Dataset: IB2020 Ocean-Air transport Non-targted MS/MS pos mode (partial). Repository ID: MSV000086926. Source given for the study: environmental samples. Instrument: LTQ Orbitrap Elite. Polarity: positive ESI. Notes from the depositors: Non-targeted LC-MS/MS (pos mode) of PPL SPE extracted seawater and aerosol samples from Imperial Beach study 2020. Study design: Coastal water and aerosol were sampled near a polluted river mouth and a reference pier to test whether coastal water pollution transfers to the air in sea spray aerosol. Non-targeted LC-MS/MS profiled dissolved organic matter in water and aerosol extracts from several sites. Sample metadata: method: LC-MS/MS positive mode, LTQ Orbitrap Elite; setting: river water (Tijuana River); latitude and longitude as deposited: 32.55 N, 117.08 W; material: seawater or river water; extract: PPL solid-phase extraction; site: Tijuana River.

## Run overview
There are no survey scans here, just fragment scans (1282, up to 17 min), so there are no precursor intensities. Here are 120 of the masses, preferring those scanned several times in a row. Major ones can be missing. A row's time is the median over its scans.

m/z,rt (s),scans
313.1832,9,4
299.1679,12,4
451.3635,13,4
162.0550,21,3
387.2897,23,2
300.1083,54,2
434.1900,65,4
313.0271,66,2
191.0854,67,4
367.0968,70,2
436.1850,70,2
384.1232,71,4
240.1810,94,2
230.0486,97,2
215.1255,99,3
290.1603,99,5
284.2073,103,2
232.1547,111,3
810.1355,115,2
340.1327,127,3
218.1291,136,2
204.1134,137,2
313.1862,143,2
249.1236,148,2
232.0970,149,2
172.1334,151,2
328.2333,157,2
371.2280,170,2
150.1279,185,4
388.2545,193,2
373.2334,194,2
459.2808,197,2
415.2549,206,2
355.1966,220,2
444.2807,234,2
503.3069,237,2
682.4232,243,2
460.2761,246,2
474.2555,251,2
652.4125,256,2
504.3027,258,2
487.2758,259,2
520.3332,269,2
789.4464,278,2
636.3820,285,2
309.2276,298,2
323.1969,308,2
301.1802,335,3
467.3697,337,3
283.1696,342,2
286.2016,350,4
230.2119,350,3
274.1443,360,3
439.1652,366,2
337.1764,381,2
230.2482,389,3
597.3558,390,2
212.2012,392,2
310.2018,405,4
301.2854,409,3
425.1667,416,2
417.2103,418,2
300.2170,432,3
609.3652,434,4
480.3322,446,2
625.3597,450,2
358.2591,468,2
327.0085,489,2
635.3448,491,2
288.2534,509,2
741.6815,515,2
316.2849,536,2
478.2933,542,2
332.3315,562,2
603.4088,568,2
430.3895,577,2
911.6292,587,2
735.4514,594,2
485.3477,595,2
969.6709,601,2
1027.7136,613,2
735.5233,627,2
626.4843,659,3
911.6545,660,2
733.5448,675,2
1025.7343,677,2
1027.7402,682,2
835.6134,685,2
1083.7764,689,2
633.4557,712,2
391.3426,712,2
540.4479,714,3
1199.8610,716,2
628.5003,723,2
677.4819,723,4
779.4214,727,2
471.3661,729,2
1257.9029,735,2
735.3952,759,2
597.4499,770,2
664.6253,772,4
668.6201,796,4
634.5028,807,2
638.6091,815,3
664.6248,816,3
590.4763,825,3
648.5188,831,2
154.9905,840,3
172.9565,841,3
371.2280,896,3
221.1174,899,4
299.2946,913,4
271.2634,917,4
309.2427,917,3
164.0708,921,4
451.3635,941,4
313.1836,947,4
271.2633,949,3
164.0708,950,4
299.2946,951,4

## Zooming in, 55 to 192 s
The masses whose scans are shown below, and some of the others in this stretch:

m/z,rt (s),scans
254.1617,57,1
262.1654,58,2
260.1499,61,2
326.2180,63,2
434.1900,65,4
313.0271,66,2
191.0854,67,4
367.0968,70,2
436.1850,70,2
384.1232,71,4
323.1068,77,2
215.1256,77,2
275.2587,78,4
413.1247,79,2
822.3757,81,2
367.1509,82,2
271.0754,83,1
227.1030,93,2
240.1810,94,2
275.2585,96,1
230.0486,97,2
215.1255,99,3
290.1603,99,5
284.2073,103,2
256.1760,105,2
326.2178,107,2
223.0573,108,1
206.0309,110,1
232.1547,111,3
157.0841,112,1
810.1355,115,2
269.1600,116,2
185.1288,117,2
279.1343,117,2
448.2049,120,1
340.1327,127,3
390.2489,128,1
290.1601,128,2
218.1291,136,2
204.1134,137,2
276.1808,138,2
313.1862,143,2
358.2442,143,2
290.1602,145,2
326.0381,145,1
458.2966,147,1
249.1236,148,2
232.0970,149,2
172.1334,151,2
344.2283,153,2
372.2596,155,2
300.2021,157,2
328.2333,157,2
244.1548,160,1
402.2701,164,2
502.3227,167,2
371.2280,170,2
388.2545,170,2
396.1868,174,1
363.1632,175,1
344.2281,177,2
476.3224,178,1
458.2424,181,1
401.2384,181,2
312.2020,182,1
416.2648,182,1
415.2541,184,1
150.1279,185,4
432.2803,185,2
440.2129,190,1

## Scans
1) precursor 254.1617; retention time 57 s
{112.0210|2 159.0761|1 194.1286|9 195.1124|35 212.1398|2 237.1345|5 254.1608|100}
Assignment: Tentatively Verpacamide A, NC(N)=NCCCC1NC(=O)C2CCCN2C1=O or a related isomer (C11H19N5O2, [M+H]+). Likely class: Carboxylic acids and derivatives.
Assigned peaks:
  254.1608 precursor
  237.1345 C11H17N4O2+ (NH3 lost)
  195.1124 C10H15N2O2+ (CH5N3 lost)
  194.1286 C10H16N3O+ (CH4N2O lost)

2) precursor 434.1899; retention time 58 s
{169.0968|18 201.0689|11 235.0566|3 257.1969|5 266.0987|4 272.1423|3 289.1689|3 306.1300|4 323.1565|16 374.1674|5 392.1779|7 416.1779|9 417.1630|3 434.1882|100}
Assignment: Losses from the precursor: H2O to 416.1779, C2H2O to 392.1779, C2H4O2 to 374.1674. Ranked ion formulas (unconfirmed): C25H28N3O2S+ 0.63; C19H29N3NaO7+ 0.19. The first would be C25H27N3O2S as [M+H]+. Under C25H28N3O2S+: fragments: 417.1630 C25H25N2O2S+, 416.1779 C25H26N3OS+, 392.1779 C23H26N3OS+, 374.1674 C23H24N3S+, 323.1565 C20H23N2S+, 306.1300 C20H20NS+, 289.1689 C20H21N2+, 266.0987 C17H16NS+, 235.0566 C16H11S+, 169.0968 C8H13N2O2+.

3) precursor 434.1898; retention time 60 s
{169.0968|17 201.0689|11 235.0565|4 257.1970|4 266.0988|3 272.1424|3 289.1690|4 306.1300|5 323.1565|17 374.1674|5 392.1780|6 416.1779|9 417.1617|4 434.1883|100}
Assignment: Losses from the precursor: NH3 to 417.1617, H2O to 416.1779, C2H2O to 392.1780, C2H4O2 to 374.1674. Ranked ion formulas (unconfirmed): C25H28N3O2S+ 0.63; C19H29N3NaO7+ 0.18; C17H32N5O4S2+ 0.14. The first would be C25H27N3O2S as [M+H]+. Under C25H28N3O2S+: assigned product ions: 417.1617 C25H25N2O2S+, 416.1779 C25H26N3OS+, 392.1780 C23H26N3OS+, 374.1674 C23H24N3S+, 323.1565 C20H23N2S+, 306.1300 C20H20NS+, 289.1690 C20H21N2+, 266.0988 C17H16NS+, 235.0565 C16H11S+, 169.0968 C8H13N2O2+.

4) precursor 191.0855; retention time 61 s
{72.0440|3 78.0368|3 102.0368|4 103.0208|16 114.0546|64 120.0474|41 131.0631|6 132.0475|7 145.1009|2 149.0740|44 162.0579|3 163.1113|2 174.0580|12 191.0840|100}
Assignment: C7H15N2O2S+; most likely C7H14N2O2S as [M+H]+. No structure assigned. Likely class: Carboxylic acids and derivatives.
Ranked candidates for C7H14N2O2S [M+H]+:
  S-[2-(3-aminopropanoylamino)ethyl] ethanethioate, CC(=O)SCCNC(=O)CCN: 38%
  CC(=O)NCCC(=O)SCCN (in silico): 4%
  something else: 58%
Assigned peaks:
  191.0840 precursor
  174.0580 C7H12NO2S+ (NH3 lost)
  162.0579 C6H12NO2S+ (CH3N lost)
  149.0740 C5H13N2OS+ (C2H2O lost)
  132.0475 C5H10NOS+ (C2H5NO lost)
  131.0631 C5H11N2S+ (C2H4O2 lost)
  120.0474 C4H10NOS+ (C3H5NO lost)
  114.0546 C5H8NO2+ (C2H7NS lost)
  103.0208 C4H7OS+ (C3H8N2O lost)
  102.0368 C4H8NS+ (C3H7NO2 lost)
  78.0368 C2H8NS+ (C5H7NO2 lost)
  72.0440 C3H6NO+ (C4H9NOS lost)

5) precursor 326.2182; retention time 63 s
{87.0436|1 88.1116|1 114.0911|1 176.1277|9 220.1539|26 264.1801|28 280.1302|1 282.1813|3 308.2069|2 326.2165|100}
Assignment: [M+H]+ of C14H31NO7; best candidate, uncertain: OCCOCCOCCN(CCOCCO)CCOCCO. Likely class: Benzene and substituted derivatives.
Ranked candidates for C14H31NO7 [M+H]+:
  OCCOCCOCCN(CCOCCO)CCOCCO: 67%
  2-[bis[2-[2-(2-hydroxyethoxy)ethoxy]ethyl]amino]ethanol, OCCOCCOCCN(CCO)CCOCCOCCO: 9%
  something else: 24%
Assigned peaks:
  326.2165 precursor
  264.1801 C12H26NO5+ (C2H6O2 lost)
  220.1539 C10H22NO4+ (C4H10O3 lost)
  176.1277 C8H18NO3+ (C6H14O4 lost)

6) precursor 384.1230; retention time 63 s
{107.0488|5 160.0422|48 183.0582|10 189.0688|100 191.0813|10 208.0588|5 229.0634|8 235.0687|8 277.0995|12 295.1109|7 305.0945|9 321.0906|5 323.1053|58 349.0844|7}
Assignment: Tentatively amoxicilloic acid, CC1(C)SC(C(NC(=O)C(N)c2ccc(O)cc2)C(=O)O)NC1C(=O)O or a related isomer (C16H21N3O6S, [M+H]+). Likely class: Carboxylic acids and derivatives.
Assigned peaks:
  349.0844 C16H17N2O5S+ (H2O + NH3 lost)
  323.1053 C15H19N2O4S+ (CH3NO2 lost)
  305.0945 C15H17N2O3S+ (CH5NO3 lost)
  295.1109 C14H19N2O3S+ (C2H3NO3 lost)
  277.0995 C14H17N2O2S+ (C2H5NO4 lost)
  229.0634 C9H13N2O3S+ (C7H9NO3 lost)
  208.0588 C10H10NO4+ (C6H12N2O2S lost)
  191.0813 C10H11N2O2+ (C6H11NO4S lost)
  183.0582 C8H11N2OS+
  160.0422 C6H10NO2S+
  107.0488 C7H7O+

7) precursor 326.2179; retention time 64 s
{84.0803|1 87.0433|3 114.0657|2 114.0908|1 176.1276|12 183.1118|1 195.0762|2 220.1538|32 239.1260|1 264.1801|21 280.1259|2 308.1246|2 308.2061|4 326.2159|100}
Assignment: [M+H]+ of C14H31NO7; best candidate, uncertain: OCCOCCOCCN(CCOCCO)CCOCCO. Likely class: Benzene and substituted derivatives.
Ranked candidates for C14H31NO7 [M+H]+:
  OCCOCCOCCN(CCOCCO)CCOCCO: 64%
  2-[bis[2-[2-(2-hydroxyethoxy)ethoxy]ethyl]amino]ethanol, OCCOCCOCCN(CCO)CCOCCOCCO: 9%
  something else: 27%
Assigned peaks:
  326.2159 precursor
  308.2061 C14H30NO6+ (H2O lost)
  264.1801 C12H26NO5+ (C2H6O2 lost)
  220.1538 C10H22NO4+ (C4H10O3 lost)
  176.1276 C8H18NO3+ (C6H14O4 lost)
  87.0433 C4H7O2+
  84.0803 C5H10N+

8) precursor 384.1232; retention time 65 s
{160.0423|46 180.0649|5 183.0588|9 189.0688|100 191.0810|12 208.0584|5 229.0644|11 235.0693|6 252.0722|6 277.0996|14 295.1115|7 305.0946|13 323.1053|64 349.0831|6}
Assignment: Tentatively amoxicilloic acid, CC1(C)SC(C(NC(=O)C(N)c2ccc(O)cc2)C(=O)O)NC1C(=O)O or a related isomer (C16H21N3O6S, [M+H]+). Likely class: Carboxylic acids and derivatives.
Assigned peaks:
  349.0831 C16H17N2O5S+ (H2O + NH3 lost)
  323.1053 C15H19N2O4S+ (CH3NO2 lost)
  305.0946 C15H17N2O3S+ (CH5NO3 lost)
  277.0996 C14H17N2O2S+ (C2H5NO4 lost)
  191.0810 C10H11N2O2+ (C6H11NO4S lost)
  183.0588 C8H11N2OS+
  180.0649 C9H10NO3+
  160.0423 C6H10NO2S+

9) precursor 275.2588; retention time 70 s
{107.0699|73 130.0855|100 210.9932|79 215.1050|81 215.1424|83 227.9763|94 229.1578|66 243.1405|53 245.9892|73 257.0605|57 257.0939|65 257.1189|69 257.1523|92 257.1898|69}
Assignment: Small ions: 107.0699 C4H11O3+.

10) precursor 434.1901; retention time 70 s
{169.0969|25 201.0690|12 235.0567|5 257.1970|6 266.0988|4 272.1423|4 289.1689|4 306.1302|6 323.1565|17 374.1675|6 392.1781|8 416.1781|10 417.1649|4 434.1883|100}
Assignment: Losses from the precursor: H2O to 416.1781, C2H2O to 392.1781, C2H4O2 to 374.1675. Ranked ion formulas (unconfirmed): C25H28N3O2S+ 0.84. The first would be C25H27N3O2S as [M+H]+. Under C25H28N3O2S+: assigned product ions: 416.1781 C25H26N3OS+, 392.1781 C23H26N3OS+, 374.1675 C23H24N3S+, 323.1565 C20H23N2S+, 306.1302 C20H20NS+, 289.1689 C20H21N2+, 266.0988 C17H16NS+, 235.0567 C16H11S+, 169.0969 C8H13N2O2+.

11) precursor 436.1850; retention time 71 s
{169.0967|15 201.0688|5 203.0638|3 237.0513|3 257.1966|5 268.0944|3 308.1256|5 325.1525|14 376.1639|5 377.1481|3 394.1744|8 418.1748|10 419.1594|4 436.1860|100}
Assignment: Small ions: 169.0967 C8H13N2O2+. Ranked ion formulas (unconfirmed): C16H30N5O7S+ 0.13.

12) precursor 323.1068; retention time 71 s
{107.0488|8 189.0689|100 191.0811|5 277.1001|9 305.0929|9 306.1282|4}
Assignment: Tentative composition C15H19N2O4S+.
Assigned peaks:
  277.1001 C14H17N2O2S+ (CH2O2 lost)
  191.0811 C10H11N2O2+ (C5H8O2S lost)
  189.0689 C7H13N2O2S+ (C8H6O2 lost)
  107.0488 C7H7O+

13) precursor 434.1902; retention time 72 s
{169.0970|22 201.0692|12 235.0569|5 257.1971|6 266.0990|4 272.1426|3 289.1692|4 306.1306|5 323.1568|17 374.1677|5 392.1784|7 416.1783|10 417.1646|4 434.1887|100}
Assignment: Losses from the precursor: H2O to 416.1783, C2H2O to 392.1784, C2H4O2 to 374.1677. Ranked ion formulas (unconfirmed): C25H28N3O2S+ 0.64; C19H29N3NaO7+ 0.18. The first would be C25H27N3O2S as [M+H]+. Under C25H28N3O2S+: fragment formulas: 416.1783 C25H26N3OS+, 392.1784 C23H26N3OS+, 374.1677 C23H24N3S+, 323.1568 C20H23N2S+, 306.1306 C20H20NS+, 289.1692 C20H21N2+, 266.0990 C17H16NS+, 235.0569 C16H11S+, 169.0970 C8H13N2O2+.

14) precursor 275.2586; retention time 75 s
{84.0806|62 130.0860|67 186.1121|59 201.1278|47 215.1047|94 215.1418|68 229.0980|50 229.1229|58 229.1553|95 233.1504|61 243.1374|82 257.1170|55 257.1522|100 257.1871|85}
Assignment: Unassigned.

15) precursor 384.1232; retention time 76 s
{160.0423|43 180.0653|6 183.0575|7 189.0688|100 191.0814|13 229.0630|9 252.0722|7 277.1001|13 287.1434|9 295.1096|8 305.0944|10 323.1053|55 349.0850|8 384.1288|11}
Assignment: Tentatively amoxicilloic acid, CC1(C)SC(C(NC(=O)C(N)c2ccc(O)cc2)C(=O)O)NC1C(=O)O or a related isomer (C16H21N3O6S, [M+H]+). Likely class: Carboxylic acids and derivatives.
Assigned peaks:
  349.0850 C16H17N2O5S+ (H2O + NH3 lost)
  323.1053 C15H19N2O4S+ (CH3NO2 lost)
  305.0944 C15H17N2O3S+ (CH5NO3 lost)
  295.1096 C14H19N2O3S+ (C2H3NO3 lost)
  277.1001 C14H17N2O2S+ (C2H5NO4 lost)
  229.0630 C9H13N2O3S+ (C7H9NO3 lost)
  191.0814 C10H11N2O2+ (C6H11NO4S lost)
  183.0575 C8H11N2OS+
  180.0653 C9H10NO3+
  160.0423 C6H10NO2S+

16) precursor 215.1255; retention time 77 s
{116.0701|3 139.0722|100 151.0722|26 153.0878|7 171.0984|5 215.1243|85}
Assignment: Tentatively 2-N,4-N-bis(methoxymethyl)-1,3,5-triazine-2,4,6-triamine, COCNc1nc(N)nc(NCOC)n1 or a related isomer (C7H14N6O2, [M+H]+).

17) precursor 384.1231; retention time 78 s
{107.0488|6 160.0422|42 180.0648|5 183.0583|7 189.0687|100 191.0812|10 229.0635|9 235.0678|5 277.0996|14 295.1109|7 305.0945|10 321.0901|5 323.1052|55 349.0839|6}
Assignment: Tentatively amoxicilloic acid, CC1(C)SC(C(NC(=O)C(N)c2ccc(O)cc2)C(=O)O)NC1C(=O)O or a related isomer (C16H21N3O6S, [M+H]+). Likely class: Carboxylic acids and derivatives.
Assigned peaks:
  349.0839 C16H17N2O5S+ (H2O + NH3 lost)
  323.1052 C15H19N2O4S+ (CH3NO2 lost)
  321.0901 C15H17N2O4S+ (CH5NO2 lost)
  305.0945 C15H17N2O3S+ (CH5NO3 lost)
  295.1109 C14H19N2O3S+ (C2H3NO3 lost)
  277.0996 C14H17N2O2S+ (C2H5NO4 lost)
  229.0635 C9H13N2O3S+ (C7H9NO3 lost)
  191.0812 C10H11N2O2+ (C6H11NO4S lost)
  183.0583 C8H11N2OS+
  180.0648 C9H10NO3+
  160.0422 C6H10NO2S+
  107.0488 C7H7O+

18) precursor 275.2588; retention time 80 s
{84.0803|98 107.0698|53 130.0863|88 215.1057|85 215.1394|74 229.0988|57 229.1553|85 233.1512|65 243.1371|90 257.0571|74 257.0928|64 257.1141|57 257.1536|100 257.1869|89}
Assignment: Small ions: 107.0698 C4H11O3+.

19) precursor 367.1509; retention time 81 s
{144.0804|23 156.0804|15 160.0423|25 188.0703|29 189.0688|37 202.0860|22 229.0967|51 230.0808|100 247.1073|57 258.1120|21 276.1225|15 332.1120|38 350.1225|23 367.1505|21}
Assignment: Likely 1-beta-D-Glucopyranosyl-L-tryptophan, NC(Cc1cn(C2OC(CO)C(O)C(O)C2O)c2ccccc12)C(=O)O or a close isomer (C17H22N2O7, [M+H]+).
Assigned peaks:
  367.1505 precursor
  350.1225 C17H20NO7+ (NH3 lost)
  332.1120 C17H18NO6+ (H2O + NH3 lost)
  276.1225 C15H18NO4+ (C2H5NO3 lost)
  258.1120 C15H16NO3+ (C2H7NO4 lost)
  247.1073 C13H15N2O3+ (C4H8O4 lost)
  230.0808 C13H12NO3+ (C4H11NO4 lost)
  229.0967 C13H13N2O2+ (C4H10O5 lost)
  202.0860 C12H12NO2+ (C5H11NO5 lost)
  189.0688 C15H9+
  188.0703 C11H10NO2+ (C6H13NO5 lost)
  156.0804 C11H10N+
  144.0804 C10H10N+

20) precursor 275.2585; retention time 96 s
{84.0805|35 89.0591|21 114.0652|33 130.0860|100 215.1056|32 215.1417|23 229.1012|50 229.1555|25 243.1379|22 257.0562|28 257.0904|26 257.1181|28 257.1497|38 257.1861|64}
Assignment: Small ions: 89.0591 C4H9O2+. Often a marker: 89.0591 (polyethylene glycol unit); isomers are possible.

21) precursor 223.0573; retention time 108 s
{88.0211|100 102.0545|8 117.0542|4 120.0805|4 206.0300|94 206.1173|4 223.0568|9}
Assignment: [M+H]+ of C7H14N2O2S2; best candidate, uncertain: 2-amino-4-(dimethylcarbamothioylsulfanyl)butanoic acid, CN(C)C(=S)SCCC(N)C(=O)O. Likely class: Carboxylic acids and derivatives.
Ranked candidates for C7H14N2O2S2 [M+H]+:
  2-amino-4-(dimethylcarbamothioylsulfanyl)butanoic acid, CN(C)C(=S)SCCC(N)C(=O)O: 54%
  something else: 46%
Assigned peaks:
  223.0568 precursor
  206.0300 C7H12NO2S2+ (NH3 lost)
  102.0545 C4H8NO2+ (C3H7NS2 lost)
  88.0211 C3H6NS+ (C4H9NO2S lost)

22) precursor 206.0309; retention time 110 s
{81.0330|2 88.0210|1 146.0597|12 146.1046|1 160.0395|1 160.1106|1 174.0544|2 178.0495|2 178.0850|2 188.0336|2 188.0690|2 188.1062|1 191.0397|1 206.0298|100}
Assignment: Comes out with scan 21, and together they fit one molecule, C7H14N2O2S2, as [M+H]+ there and [M+H-NH3]+ here. Going by this scan only: No confident match or formula.

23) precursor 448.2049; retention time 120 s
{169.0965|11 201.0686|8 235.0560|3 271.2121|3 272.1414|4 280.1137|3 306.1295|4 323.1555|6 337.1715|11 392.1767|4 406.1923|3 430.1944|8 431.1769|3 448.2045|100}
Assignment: Losses from the precursor: NH3 to 431.1769, C2H2O to 406.1923. Small ions: 169.0965 C8H13N2O2+. Ranked ion formulas (unconfirmed): C26H30N3O2S+ 0.40; C20H31N3NaO7+ 0.38.

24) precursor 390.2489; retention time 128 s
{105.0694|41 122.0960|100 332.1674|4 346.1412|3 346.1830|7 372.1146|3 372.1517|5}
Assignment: Small ions: 122.0960 C8H12N+, 105.0694 C8H9+.

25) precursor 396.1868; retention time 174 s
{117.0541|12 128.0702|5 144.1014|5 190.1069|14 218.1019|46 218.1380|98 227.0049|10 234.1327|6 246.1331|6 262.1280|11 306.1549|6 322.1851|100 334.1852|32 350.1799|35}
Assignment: The ion is C16H30NO10+. Likely class: Carboxylic acids and derivatives. A better scan would help confirm this.
Assigned peaks:
  350.1799 C15H28NO8+ (CH2O2 lost)
  334.1852 C15H28NO7+ (CH2O3 lost)
  322.1851 C14H28NO7+ (C2H2O3 lost)
  262.1280 C11H20NO6+ (C5H10O4 lost)
  246.1331 C11H20NO5+ (C5H10O5 lost)
  234.1327 C10H20NO5+ (C6H10O5 lost)
  218.1380 C10H20NO4+ (C6H10O6 lost)
  218.1019 C9H16NO5+ (C7H14O5 lost)
  190.1069 C8H16NO4+
  144.1014 C7H14NO2+
  128.0702 C6H10NO2+
  117.0541 C5H9O3+

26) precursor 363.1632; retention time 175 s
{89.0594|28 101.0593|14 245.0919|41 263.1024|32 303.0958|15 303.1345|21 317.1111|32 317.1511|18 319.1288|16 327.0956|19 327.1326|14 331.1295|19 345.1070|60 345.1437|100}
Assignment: Small ions: 101.0593 C5H9O2+, 89.0594 C4H9O2+. Often a marker: 89.0594 (polyethylene glycol unit); isomers are possible.

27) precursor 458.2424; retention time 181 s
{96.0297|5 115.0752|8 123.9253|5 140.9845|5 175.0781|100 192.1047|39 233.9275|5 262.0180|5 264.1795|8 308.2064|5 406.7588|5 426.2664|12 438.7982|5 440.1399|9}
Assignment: Small ions: 115.0752 C6H11O2+. Ranked ion formulas (unconfirmed): C19H40NO9S+ 0.16.

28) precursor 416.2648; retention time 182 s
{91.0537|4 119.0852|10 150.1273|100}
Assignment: Tentative composition C21H38NO7+. A better scan would help confirm this.
Assigned peaks:
  150.1273 C10H16N+
  119.0852 C9H11+
  91.0537 C7H7+

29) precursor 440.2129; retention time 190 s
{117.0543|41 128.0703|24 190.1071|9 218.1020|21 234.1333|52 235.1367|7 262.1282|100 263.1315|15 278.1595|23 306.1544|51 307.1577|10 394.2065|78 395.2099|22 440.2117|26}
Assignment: The ion is C18H34NO11+. Likely class: Carboxylic acids and derivatives.
Assigned peaks:
  440.2117 precursor
  394.2065 C17H32NO9+ (CH2O2 lost)
  306.1544 C13H24NO7+ (C5H10O4 lost)
  278.1595 C12H24NO6+ (C6H10O5 lost)
  262.1282 C11H20NO6+ (C7H14O5 lost)
  234.1333 C10H20NO5+
  218.1020 C9H16NO5+
  190.1071 C8H16NO4+
  128.0703 C6H10NO2+
  117.0543 C5H9O3+

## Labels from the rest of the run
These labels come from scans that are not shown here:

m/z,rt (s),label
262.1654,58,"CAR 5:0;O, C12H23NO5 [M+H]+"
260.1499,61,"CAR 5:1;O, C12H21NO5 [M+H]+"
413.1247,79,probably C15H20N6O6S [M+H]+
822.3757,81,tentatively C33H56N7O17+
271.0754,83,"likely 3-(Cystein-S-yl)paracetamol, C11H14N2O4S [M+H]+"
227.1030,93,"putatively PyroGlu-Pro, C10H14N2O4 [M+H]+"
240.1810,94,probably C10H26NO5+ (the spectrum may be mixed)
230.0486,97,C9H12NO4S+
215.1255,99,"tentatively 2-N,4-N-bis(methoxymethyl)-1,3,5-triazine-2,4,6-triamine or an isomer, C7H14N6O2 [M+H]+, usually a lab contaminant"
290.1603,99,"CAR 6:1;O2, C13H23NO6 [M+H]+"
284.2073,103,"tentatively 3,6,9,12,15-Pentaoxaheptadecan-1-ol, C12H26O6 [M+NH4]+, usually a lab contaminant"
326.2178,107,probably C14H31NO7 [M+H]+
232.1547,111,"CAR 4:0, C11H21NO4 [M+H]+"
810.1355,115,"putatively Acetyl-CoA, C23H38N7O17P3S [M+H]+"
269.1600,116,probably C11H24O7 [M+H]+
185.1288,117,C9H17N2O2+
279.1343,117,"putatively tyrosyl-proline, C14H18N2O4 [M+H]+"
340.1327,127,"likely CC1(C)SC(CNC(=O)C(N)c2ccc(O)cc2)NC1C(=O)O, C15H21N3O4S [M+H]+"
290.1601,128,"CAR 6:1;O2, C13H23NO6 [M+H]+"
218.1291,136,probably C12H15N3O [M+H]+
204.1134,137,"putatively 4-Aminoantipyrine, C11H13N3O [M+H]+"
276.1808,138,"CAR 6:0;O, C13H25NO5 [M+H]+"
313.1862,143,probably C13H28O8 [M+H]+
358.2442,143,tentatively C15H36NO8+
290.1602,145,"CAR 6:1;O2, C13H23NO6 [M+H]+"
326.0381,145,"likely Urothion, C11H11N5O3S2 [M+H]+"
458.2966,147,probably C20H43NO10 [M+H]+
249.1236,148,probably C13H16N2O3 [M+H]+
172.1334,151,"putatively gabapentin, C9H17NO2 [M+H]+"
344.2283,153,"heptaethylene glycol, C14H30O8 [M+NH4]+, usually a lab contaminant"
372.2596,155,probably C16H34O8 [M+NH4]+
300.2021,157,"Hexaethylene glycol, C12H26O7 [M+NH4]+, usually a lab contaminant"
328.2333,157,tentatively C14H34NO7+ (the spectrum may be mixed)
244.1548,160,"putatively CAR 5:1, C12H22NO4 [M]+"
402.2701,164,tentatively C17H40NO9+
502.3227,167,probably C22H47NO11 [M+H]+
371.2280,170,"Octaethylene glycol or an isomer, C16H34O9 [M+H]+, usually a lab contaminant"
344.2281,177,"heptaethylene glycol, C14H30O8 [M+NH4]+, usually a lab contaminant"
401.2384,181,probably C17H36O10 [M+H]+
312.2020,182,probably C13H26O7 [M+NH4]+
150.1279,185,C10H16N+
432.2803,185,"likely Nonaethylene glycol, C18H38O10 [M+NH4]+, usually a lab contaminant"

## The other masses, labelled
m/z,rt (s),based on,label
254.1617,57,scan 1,"tentatively Verpacamide A or an isomer, C11H19N5O2 [M+H]+"
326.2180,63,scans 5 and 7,"tentatively OCCOCCOCCN(CCOCCO)CCOCCO, C14H31NO7 [M+H]+, usually a lab contaminant"
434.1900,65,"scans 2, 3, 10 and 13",unassigned
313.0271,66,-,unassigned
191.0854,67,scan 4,probably C7H14N2O2S [M+H]+
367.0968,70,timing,probably [M+H-NH3]+ of the molecule that gives 384.1232 (tentatively amoxicilloic acid or an isomer)
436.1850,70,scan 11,unassigned
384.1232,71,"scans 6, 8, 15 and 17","tentatively amoxicilloic acid or an isomer, C16H21N3O6S [M+H]+"
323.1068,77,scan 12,tentatively C15H19N2O4S+
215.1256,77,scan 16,"tentatively 2-N,4-N-bis(methoxymethyl)-1,3,5-triazine-2,4,6-triamine or an isomer, C7H14N6O2 [M+H]+, usually a lab contaminant"
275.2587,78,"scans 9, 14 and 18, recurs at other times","unassigned (perhaps background, or a peak's tail)"
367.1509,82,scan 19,"likely 1-beta-D-Glucopyranosyl-L-tryptophan or an isomer, C17H22N2O7 [M+H]+"
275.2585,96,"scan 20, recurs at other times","unassigned (perhaps background, or a peak's tail)"
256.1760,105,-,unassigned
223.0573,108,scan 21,"tentatively 2-amino-4-(dimethylcarbamothioylsulfanyl)butanoic acid, C7H14N2O2S2 [M+H]+"
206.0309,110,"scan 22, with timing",probably [M+H-NH3]+ of the molecule that gives 223.0573 (C7H14N2O2S2)
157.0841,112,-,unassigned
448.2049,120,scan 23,unassigned
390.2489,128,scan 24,unassigned
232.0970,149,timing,probably [M+H-NH3]+ of the molecule that gives 249.1236 (C13H16N2O3)
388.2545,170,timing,"probably [M+NH4]+ of the molecule that gives 371.2280 (Octaethylene glycol or an isomer), usually a lab contaminant"
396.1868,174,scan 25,probably C16H30NO10+
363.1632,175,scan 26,unassigned
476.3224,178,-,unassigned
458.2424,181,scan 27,unassigned
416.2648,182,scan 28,tentatively C21H38NO7+
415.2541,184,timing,"probably [M+H]+ of the molecule that gives 432.2803 (likely Nonaethylene glycol), usually a lab contaminant"
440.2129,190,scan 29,C18H34NO11+

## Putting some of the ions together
- At 71 s, 2 masses probably come from one molecule, tentatively amoxicilloic acid or an isomer (C16H21N3O6S): 384.1232 [M+H]+ and 367.0968 [M+H-NH3]+.
- At 108 s, 2 masses probably come from one molecule, tentatively 2-amino-4-(dimethylcarbamothioylsulfanyl)butanoic acid (C7H14N2O2S2): 223.0573 [M+H]+ and 206.0309 [M+H-NH3]+.
- At 148 s, 2 masses probably come from one molecule, C13H16N2O3: 249.1236 [M+H]+ and 232.0970 [M+H-NH3]+.
- At 170 s, 2 masses probably come from one molecule, Octaethylene glycol or an isomer (C16H34O9), usually a lab contaminant: 371.2280 [M+H]+ and 388.2545 [M+NH4]+.
- At 185 s, 2 masses probably come from one molecule, likely Nonaethylene glycol (C18H38O10), usually a lab contaminant: 432.2803 [M+NH4]+ and 415.2541 [M+H]+.